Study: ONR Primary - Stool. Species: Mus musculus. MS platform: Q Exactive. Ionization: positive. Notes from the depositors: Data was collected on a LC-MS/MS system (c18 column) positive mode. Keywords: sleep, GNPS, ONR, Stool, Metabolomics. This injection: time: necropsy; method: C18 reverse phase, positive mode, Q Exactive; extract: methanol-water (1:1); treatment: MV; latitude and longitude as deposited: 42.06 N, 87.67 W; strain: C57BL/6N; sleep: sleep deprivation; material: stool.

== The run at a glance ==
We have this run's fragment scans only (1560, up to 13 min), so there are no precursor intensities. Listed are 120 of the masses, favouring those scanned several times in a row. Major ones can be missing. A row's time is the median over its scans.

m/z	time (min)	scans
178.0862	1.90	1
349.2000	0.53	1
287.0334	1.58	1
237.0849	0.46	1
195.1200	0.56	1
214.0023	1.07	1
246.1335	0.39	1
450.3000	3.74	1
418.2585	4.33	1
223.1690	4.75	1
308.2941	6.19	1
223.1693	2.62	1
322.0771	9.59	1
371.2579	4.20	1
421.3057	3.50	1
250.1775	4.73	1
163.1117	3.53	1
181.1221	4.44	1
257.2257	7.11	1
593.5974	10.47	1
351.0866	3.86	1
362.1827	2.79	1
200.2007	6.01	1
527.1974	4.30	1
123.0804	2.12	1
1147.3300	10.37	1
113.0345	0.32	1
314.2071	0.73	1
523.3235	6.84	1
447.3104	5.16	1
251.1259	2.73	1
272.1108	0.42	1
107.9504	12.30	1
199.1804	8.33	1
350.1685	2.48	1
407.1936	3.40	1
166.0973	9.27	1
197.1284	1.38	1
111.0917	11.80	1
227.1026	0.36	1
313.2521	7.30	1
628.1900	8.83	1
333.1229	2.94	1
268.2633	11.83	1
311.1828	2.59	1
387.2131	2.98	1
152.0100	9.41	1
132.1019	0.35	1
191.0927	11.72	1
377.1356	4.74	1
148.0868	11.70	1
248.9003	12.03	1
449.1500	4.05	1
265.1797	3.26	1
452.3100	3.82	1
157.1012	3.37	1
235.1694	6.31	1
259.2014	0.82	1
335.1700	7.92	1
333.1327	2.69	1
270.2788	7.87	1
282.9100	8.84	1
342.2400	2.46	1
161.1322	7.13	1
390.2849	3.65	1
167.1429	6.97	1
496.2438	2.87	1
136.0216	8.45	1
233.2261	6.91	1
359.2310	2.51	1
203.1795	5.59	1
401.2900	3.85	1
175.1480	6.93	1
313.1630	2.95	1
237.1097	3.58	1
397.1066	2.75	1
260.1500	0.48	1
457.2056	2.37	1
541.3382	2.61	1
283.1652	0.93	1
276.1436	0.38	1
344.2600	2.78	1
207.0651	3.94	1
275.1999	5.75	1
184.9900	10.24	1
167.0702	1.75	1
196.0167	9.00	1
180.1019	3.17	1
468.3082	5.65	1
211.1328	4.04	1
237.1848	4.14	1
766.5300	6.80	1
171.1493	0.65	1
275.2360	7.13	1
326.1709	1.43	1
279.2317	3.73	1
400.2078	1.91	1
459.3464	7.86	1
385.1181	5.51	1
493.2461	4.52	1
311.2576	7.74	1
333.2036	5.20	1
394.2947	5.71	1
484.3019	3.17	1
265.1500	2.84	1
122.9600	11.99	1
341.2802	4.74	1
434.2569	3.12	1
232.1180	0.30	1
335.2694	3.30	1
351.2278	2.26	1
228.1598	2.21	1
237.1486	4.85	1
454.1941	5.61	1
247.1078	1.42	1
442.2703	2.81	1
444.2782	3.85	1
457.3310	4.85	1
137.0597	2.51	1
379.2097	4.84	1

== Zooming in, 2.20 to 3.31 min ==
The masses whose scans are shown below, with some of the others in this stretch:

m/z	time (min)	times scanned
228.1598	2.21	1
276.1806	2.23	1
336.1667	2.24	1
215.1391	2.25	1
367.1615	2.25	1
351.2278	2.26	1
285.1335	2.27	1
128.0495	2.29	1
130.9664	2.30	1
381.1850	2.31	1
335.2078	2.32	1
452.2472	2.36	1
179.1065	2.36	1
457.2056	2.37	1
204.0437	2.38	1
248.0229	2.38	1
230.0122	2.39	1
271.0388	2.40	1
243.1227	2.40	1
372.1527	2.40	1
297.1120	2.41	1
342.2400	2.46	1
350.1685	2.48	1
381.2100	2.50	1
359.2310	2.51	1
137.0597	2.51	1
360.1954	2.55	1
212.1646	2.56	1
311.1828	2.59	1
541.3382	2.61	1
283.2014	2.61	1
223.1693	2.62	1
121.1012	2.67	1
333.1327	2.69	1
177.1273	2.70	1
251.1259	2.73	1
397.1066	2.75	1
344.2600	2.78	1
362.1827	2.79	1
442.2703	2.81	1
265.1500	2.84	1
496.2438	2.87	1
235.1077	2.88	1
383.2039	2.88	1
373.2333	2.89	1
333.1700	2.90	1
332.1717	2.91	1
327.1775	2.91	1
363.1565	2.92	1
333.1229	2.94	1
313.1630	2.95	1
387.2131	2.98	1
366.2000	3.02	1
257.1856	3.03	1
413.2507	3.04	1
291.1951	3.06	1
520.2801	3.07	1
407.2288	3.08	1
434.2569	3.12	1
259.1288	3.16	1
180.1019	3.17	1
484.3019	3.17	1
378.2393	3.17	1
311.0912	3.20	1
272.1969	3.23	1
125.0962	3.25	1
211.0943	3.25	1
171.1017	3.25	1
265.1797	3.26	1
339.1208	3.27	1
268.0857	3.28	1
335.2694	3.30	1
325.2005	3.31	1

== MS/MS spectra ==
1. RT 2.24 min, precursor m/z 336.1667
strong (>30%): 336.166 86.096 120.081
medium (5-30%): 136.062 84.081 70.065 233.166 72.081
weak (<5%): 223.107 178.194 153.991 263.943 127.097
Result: Formula candidates: C15H22N5O4+, score 0.54. Top candidate: [M+H]+ of C15H21N5O4. Assuming C15H22N5O4+: assigned ions: 233.166 C14H21N2O+, 223.107 C11H15N2O3+, 136.062 C5H6N5+, 120.081 C8H10N+, 86.096 C5H12N+, 84.081 C5H10N+, 72.081 C4H10N+, 70.065 C4H8N+. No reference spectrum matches.

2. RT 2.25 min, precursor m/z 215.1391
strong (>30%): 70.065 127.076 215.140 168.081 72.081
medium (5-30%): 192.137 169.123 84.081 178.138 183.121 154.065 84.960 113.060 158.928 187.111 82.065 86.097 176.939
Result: Best ion formula, uncertain: C10H19N2O3+. (p = 0.82).
Peaks: 215.140 C10H19N2O3+ (precursor) | 127.076 C7H11O2+ (C3H8N2O lost) | 113.060 C6H9O2+ | 86.097 C5H12N+ | 84.081 C5H10N+ | 82.065 C5H8N+ | 72.081 C4H10N+ | 70.065 C4H8N+

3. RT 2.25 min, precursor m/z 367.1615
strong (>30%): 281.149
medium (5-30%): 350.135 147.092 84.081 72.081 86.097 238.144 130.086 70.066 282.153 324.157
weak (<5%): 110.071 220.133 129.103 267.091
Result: Best ion formula, uncertain: C16H23N4O6+. This scan alone may not settle the call. (p = 0.79).
Peaks: 350.135 C16H20N3O6+ (NH3 lost) | 324.157 C15H22N3O5+ (HNCO lost) | 281.149 C14H21N2O4+ (C2H2N2O2 lost) | 238.144 C13H20NO3+ | 147.092 C9H11N2+ | 130.086 C6H12NO2+ | 86.097 C5H12N+ | 84.081 C5H10N+ | 72.081 C4H10N+ | 70.066 C4H8N+

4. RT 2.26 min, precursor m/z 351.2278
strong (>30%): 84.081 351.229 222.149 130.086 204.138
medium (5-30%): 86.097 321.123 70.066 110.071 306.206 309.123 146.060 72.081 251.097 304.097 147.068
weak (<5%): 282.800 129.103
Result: Formula candidates: C19H31N2O4+, score 0.54. Top candidate: [M+H]+ of C19H30N2O4. Assuming C19H31N2O4+: peaks explained: 306.206 C18H28NO3+, 222.149 C13H20NO2+, 204.138 C13H18NO+, 146.060 C9H8NO+, 130.086 C6H12NO2+, 129.103 C6H13N2O+, 86.097 C5H12N+, 84.081 C5H10N+, 72.081 C4H10N+, 70.066 C4H8N+. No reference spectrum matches.

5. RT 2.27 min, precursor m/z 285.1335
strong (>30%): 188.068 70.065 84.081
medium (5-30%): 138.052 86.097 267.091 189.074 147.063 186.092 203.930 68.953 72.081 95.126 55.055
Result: By mass alone: 86.097 C5H12N+, 84.081 C5H10N+, 72.081 C4H10N+, 70.065 C4H8N+, 55.055 C4H7+. No formula scored well. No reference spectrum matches.

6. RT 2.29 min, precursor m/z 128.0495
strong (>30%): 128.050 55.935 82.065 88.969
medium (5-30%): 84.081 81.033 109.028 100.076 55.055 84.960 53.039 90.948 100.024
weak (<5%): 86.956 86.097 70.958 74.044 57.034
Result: Composition C9H6N+; not identified further. Another ion of the same compound would help confirm this.

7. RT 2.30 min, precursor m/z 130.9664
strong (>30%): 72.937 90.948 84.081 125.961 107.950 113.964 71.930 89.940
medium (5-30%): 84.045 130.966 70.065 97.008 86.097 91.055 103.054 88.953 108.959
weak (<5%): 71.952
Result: Reads as inorganic or metal-containing ion. (p = 0.80)

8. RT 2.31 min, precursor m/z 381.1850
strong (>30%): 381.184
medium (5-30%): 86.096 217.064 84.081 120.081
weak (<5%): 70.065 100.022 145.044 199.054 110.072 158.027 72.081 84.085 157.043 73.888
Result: By mass alone: 120.081 C8H10N+, 110.072 C5H8N3+, 86.096 C5H12N+, 84.081 C5H10N+, 72.081 C4H10N+, 70.065 C4H8N+. Formula candidates: C19H29N2O4S+, score 0.22. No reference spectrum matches.

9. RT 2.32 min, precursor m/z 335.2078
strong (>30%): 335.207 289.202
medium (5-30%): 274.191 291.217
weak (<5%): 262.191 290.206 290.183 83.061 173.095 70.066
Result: Mass differences fit CH2O2 to 289.202. Formula candidates: C17H27N4O3+, score 0.89. Top candidate: [M+H]+ of C17H26N4O3. Assuming C17H27N4O3+: fragment formulas: 291.217 C16H27N4O+, 289.202 C16H25N4O+, 274.191 C16H24N3O+, 262.191 C15H24N3O+. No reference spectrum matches.

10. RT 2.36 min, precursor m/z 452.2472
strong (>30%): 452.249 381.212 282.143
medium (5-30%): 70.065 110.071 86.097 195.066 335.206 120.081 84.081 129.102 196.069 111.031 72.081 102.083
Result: Ion C19H35N5NaO6+, likely [M+Na]+ of C19H35N5O6; structure open. (p = 0.92).
Peaks: 452.249 C19H35N5NaO6+ (precursor) | 335.206 C15H28N4NaO3+ | 282.143 C11H21N3NaO4+ | 129.102 C6H13N2O+ | 120.081 C8H10N+ | 111.031 C5H5NO2+• | 110.071 C5H8N3+ | 86.097 C5H12N+ | 84.081 C5H10N+ | 72.081 C4H10N+ | 70.065 C4H8N+

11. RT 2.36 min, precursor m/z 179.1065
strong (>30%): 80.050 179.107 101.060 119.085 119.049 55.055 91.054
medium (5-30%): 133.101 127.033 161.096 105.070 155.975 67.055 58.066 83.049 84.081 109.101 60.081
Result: Mass differences fit H2O to 161.096, CH2O2 to 133.101, C2H4O2 to 119.085, C6H6 to 101.060. By mass alone: 133.101 C10H13+, 119.085 C9H11+, 109.101 C8H13+, 105.070 C8H9+, 101.060 C5H9O2+, 91.054 C7H7+, 84.081 C5H10N+, 83.049 C5H7O+, 67.055 C5H7+, 60.081 C3H10N+, 58.066 C3H8N+, 55.055 C4H7+. No formula scored well. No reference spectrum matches.

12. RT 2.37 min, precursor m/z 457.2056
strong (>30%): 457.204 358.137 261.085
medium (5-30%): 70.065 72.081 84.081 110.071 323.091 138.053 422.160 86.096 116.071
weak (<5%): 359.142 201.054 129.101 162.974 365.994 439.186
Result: Ion C21H30N4NaO6+, likely [M+Na]+ of C21H30N4O6; structure open. (p = 0.98). Class: Polypeptides.
Peaks: 457.204 C21H30N4NaO6+ (precursor) | 358.137 C16H21N3NaO5+ (C5H9NO lost) | 261.085 C11H14N2NaO4+ | 201.054 C12H9O3+ | 138.053 C5H9NNaO2+ | 129.101 C6H13N2O+ | 116.071 C5H10NO2+ | 110.071 C5H8N3+ | 86.096 C5H12N+ | 84.081 C5H10N+ | 72.081 C4H10N+ | 70.065 C4H8N+

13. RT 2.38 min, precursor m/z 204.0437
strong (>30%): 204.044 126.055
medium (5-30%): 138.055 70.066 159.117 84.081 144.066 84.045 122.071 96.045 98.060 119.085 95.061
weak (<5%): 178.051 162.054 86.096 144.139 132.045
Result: Ion C6H10N3O3S+, likely [M+H]+ of C6H9N3O3S; structure open. This scan alone may not settle the call. (p = 0.80).
Peaks: 204.044 C6H10N3O3S+ (precursor) | 144.066 C6H10NO3+ (N2S lost) | 126.055 C6H8NO2+ (H2N2OS lost) | 122.071 C6H8N3+ (H2O3S lost) | 98.060 C5H8NO+ | 96.045 C5H6NO+ | 95.061 C5H7N2+ | 84.081 C5H10N+ | 84.045 C4H6NO+ | 70.066 C4H8N+
Structure candidates for C6H9N3O3S [M+H]+, most likely first: (4-amino-2-methylpyrimidin-5-yl)methanesulfonic acid, Cc1ncc(CS(=O)(=O)O)c(N)n1 0.05 | (4,6-dimethylpyrimidin-2-yl)sulfamic acid, Cc1cc(C)nc(NS(=O)(=O)O)n1 0.05 | not listed 0.90

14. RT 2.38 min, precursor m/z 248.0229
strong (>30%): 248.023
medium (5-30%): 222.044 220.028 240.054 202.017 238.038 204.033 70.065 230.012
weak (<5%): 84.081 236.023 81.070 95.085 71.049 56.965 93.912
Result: Reads as calcium adduct ion (CaC10H10NO4+). (p = 0.82)

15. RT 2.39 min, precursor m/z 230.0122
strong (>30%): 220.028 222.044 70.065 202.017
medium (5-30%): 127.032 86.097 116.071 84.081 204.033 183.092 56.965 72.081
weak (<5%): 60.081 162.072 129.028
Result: Mass differences fit CO to 202.017. No formula scored well. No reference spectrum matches.

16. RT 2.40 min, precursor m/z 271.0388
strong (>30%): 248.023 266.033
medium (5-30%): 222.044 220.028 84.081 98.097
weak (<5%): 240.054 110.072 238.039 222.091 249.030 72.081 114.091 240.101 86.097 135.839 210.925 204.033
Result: Reads as metal adduct ion. (p = 0.66)

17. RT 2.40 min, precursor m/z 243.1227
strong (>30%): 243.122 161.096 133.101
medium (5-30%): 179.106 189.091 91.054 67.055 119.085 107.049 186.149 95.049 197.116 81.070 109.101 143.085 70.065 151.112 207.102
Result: Mass differences fit 2 H2O to 207.102, 3 H2O to 189.091, CH2O2 + H2O to 179.106, C6H10O5 to 81.070. By mass alone: 151.112 C10H15O+, 133.101 C10H13+, 119.085 C9H11+, 109.101 C8H13+, 107.049 C7H7O+, 95.049 C6H7O+, 91.054 C7H7+, 81.070 C6H9+, 70.065 C4H8N+, 67.055 C5H7+. No formula scored well. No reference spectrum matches.

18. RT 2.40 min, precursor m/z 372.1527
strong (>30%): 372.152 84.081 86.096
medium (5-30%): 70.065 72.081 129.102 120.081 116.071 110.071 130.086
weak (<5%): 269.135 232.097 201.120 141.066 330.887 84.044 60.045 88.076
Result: Best ion formula, uncertain: C17H23N3NaO5+. Another ion of the same compound would help confirm this. (p = 0.87).
Peaks: 372.152 C17H23N3NaO5+ (precursor) | 232.097 C13H14NO3+ | 201.120 C7H18N2NaO3+ | 141.066 C6H9N2O2+ | 130.086 C6H12NO2+ | 129.102 C6H13N2O+ | 120.081 C8H10N+ | 116.071 C5H10NO2+ | 110.071 C5H8N3+ | 88.076 C4H10NO+ | 86.096 C5H12N+ | 84.081 C5H10N+ | 84.044 C4H6NO+ | 72.081 C4H10N+ | 70.065 C4H8N+ | 60.045 C2H6NO+

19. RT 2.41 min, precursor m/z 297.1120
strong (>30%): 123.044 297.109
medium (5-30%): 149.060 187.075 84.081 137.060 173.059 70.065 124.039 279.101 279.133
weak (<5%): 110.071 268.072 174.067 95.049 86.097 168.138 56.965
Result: By mass alone: 124.039 C6H6NO2+, 123.044 C7H7O2+, 84.081 C5H10N+, 70.065 C4H8N+. No formula scored well. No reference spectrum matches.

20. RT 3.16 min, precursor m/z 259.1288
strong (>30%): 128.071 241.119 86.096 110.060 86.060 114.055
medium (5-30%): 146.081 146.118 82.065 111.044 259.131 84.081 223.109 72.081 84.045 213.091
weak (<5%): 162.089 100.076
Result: Composition C11H19N2O5+; not identified further. (p = 1.00).
Peaks: 259.131 C11H19N2O5+ (precursor) | 241.119 C11H17N2O4+ (H2O lost) | 146.118 C7H16NO2+ | 146.081 C6H12NO3+ | 128.071 C6H10NO2+ | 114.055 C5H8NO2+ | 111.044 C6H7O2+ | 110.060 C6H8NO+ | 100.076 C5H10NO+ | 86.096 C5H12N+ | 86.060 C4H8NO+ | 84.081 C5H10N+ | 84.045 C4H6NO+ | 82.065 C5H8N+ | 72.081 C4H10N+

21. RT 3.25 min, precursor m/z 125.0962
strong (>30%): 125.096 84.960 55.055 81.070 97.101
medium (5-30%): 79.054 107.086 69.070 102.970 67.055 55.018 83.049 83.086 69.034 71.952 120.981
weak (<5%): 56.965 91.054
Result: Ion C8H13O+, likely [M+H]+ of C8H12O; structure open. (p = 0.78).
Peaks: 125.096 C8H13O+ (precursor) | 107.086 C8H11+ (H2O lost) | 97.101 C7H13+ (CO lost) | 83.086 C6H11+ (C2H2O lost) | 83.049 C5H7O+ (C3H6 lost) | 81.070 C6H9+ (C2H4O lost) | 79.054 C6H7+ (C2H6O lost) | 69.070 C5H9+ (C3H4O lost) | 69.034 C4H5O+ (C4H8 lost) | 67.055 C5H7+ (C3H6O lost) | 55.055 C4H7+ (C4H6O lost) | 55.018 C3H3O+ (C5H10 lost)

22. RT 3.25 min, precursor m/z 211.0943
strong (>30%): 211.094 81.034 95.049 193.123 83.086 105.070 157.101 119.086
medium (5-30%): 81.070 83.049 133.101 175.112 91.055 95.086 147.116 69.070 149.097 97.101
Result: By mass alone: 133.101 C10H13+, 97.101 C7H13+, 95.086 C7H11+, 83.086 C6H11+, 83.049 C5H7O+, 81.070 C6H9+, 69.070 C5H9+. No formula scored well. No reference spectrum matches.

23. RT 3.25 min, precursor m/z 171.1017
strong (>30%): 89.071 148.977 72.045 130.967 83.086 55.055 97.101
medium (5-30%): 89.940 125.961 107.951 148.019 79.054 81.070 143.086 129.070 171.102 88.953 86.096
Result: Composition C9H15O3+; not identified further. Much of the strong signal is not assigned to this ion.

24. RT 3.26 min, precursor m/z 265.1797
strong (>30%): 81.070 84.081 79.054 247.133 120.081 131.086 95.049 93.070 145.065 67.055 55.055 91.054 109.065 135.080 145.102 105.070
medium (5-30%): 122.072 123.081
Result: By mass alone: 135.080 C9H11O+, 131.086 C10H11+, 123.081 C8H11O+, 109.065 C7H9O+, 105.070 C8H9+, 95.049 C6H7O+, 93.070 C7H9+, 91.054 C7H7+, 84.081 C5H10N+, 81.070 C6H9+, 79.054 C6H7+, 67.055 C5H7+, 55.055 C4H7+. No formula scored well. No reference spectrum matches.

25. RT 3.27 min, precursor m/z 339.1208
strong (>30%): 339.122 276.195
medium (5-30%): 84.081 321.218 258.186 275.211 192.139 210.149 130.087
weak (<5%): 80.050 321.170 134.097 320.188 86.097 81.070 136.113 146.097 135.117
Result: By mass alone: 130.087 C6H12NO2+, 84.081 C5H10N+, 80.050 C5H6N+. No formula scored well. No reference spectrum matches.

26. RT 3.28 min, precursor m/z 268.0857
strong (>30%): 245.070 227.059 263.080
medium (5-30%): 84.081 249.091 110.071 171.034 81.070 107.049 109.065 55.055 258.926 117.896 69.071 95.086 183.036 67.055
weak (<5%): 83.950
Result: By mass alone: 110.071 C5H8N3+, 109.065 C7H9O+, 107.049 C7H7O+, 95.086 C7H11+, 84.081 C5H10N+, 81.070 C6H9+, 69.071 C5H9+, 67.055 C5H7+. No formula scored well. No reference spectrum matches.

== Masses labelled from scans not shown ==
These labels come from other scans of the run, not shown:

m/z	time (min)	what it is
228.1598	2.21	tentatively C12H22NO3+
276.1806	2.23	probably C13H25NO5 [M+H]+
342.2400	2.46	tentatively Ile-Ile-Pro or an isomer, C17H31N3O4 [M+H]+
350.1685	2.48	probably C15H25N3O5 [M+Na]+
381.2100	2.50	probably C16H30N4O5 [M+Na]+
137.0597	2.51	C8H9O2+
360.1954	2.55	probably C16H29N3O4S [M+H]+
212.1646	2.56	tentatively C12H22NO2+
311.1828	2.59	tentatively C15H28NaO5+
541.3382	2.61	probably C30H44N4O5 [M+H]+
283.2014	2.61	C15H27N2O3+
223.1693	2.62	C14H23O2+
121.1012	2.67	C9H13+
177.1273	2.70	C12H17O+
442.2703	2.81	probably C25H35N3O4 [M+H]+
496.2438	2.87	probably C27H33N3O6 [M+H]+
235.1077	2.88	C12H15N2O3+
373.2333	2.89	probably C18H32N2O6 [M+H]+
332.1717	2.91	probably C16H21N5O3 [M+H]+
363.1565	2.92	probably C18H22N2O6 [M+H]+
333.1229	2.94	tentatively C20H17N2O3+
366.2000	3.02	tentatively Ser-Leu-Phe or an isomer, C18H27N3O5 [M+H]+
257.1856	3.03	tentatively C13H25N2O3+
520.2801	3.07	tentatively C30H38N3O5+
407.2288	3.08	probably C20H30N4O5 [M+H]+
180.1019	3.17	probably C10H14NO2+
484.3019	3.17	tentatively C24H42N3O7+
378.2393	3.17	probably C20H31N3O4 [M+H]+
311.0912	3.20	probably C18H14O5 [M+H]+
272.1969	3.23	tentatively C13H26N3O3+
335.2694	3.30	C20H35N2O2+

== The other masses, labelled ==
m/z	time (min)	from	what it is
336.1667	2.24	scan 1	not assigned
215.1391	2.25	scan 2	tentatively C10H19N2O3+
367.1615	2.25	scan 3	tentatively C16H23N4O6+
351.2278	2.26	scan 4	not assigned
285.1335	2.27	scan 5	not assigned
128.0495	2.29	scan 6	probably C9H6N+
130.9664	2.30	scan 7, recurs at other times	probably an inorganic or metal-containing ion (perhaps background, or a peak's tail)
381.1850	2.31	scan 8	not assigned
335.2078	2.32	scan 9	not assigned
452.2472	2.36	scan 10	probably C19H35N5O6 [M+Na]+
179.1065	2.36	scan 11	not assigned
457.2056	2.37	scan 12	probably C21H30N4O6 [M+Na]+
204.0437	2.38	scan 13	probably C6H9N3O3S [M+H]+
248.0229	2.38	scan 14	probably a calcium adduct ion
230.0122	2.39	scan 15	not assigned
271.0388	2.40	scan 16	probably a metal adduct ion
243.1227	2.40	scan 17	not assigned
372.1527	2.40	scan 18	tentatively C17H23N3NaO5+
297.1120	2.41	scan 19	not assigned
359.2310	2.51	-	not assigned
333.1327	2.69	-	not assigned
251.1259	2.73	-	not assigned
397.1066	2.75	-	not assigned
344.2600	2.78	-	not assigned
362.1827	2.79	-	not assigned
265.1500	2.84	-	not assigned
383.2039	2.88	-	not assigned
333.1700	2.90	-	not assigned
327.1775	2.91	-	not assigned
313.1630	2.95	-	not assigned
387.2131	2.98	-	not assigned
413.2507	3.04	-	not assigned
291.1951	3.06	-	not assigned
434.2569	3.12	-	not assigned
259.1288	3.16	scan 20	C11H19N2O5+
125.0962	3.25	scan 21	probably C8H12O [M+H]+
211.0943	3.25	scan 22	not assigned
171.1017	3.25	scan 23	probably C9H15O3+ (the spectrum may be mixed)
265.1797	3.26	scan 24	not assigned
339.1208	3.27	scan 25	not assigned
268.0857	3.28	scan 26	not assigned
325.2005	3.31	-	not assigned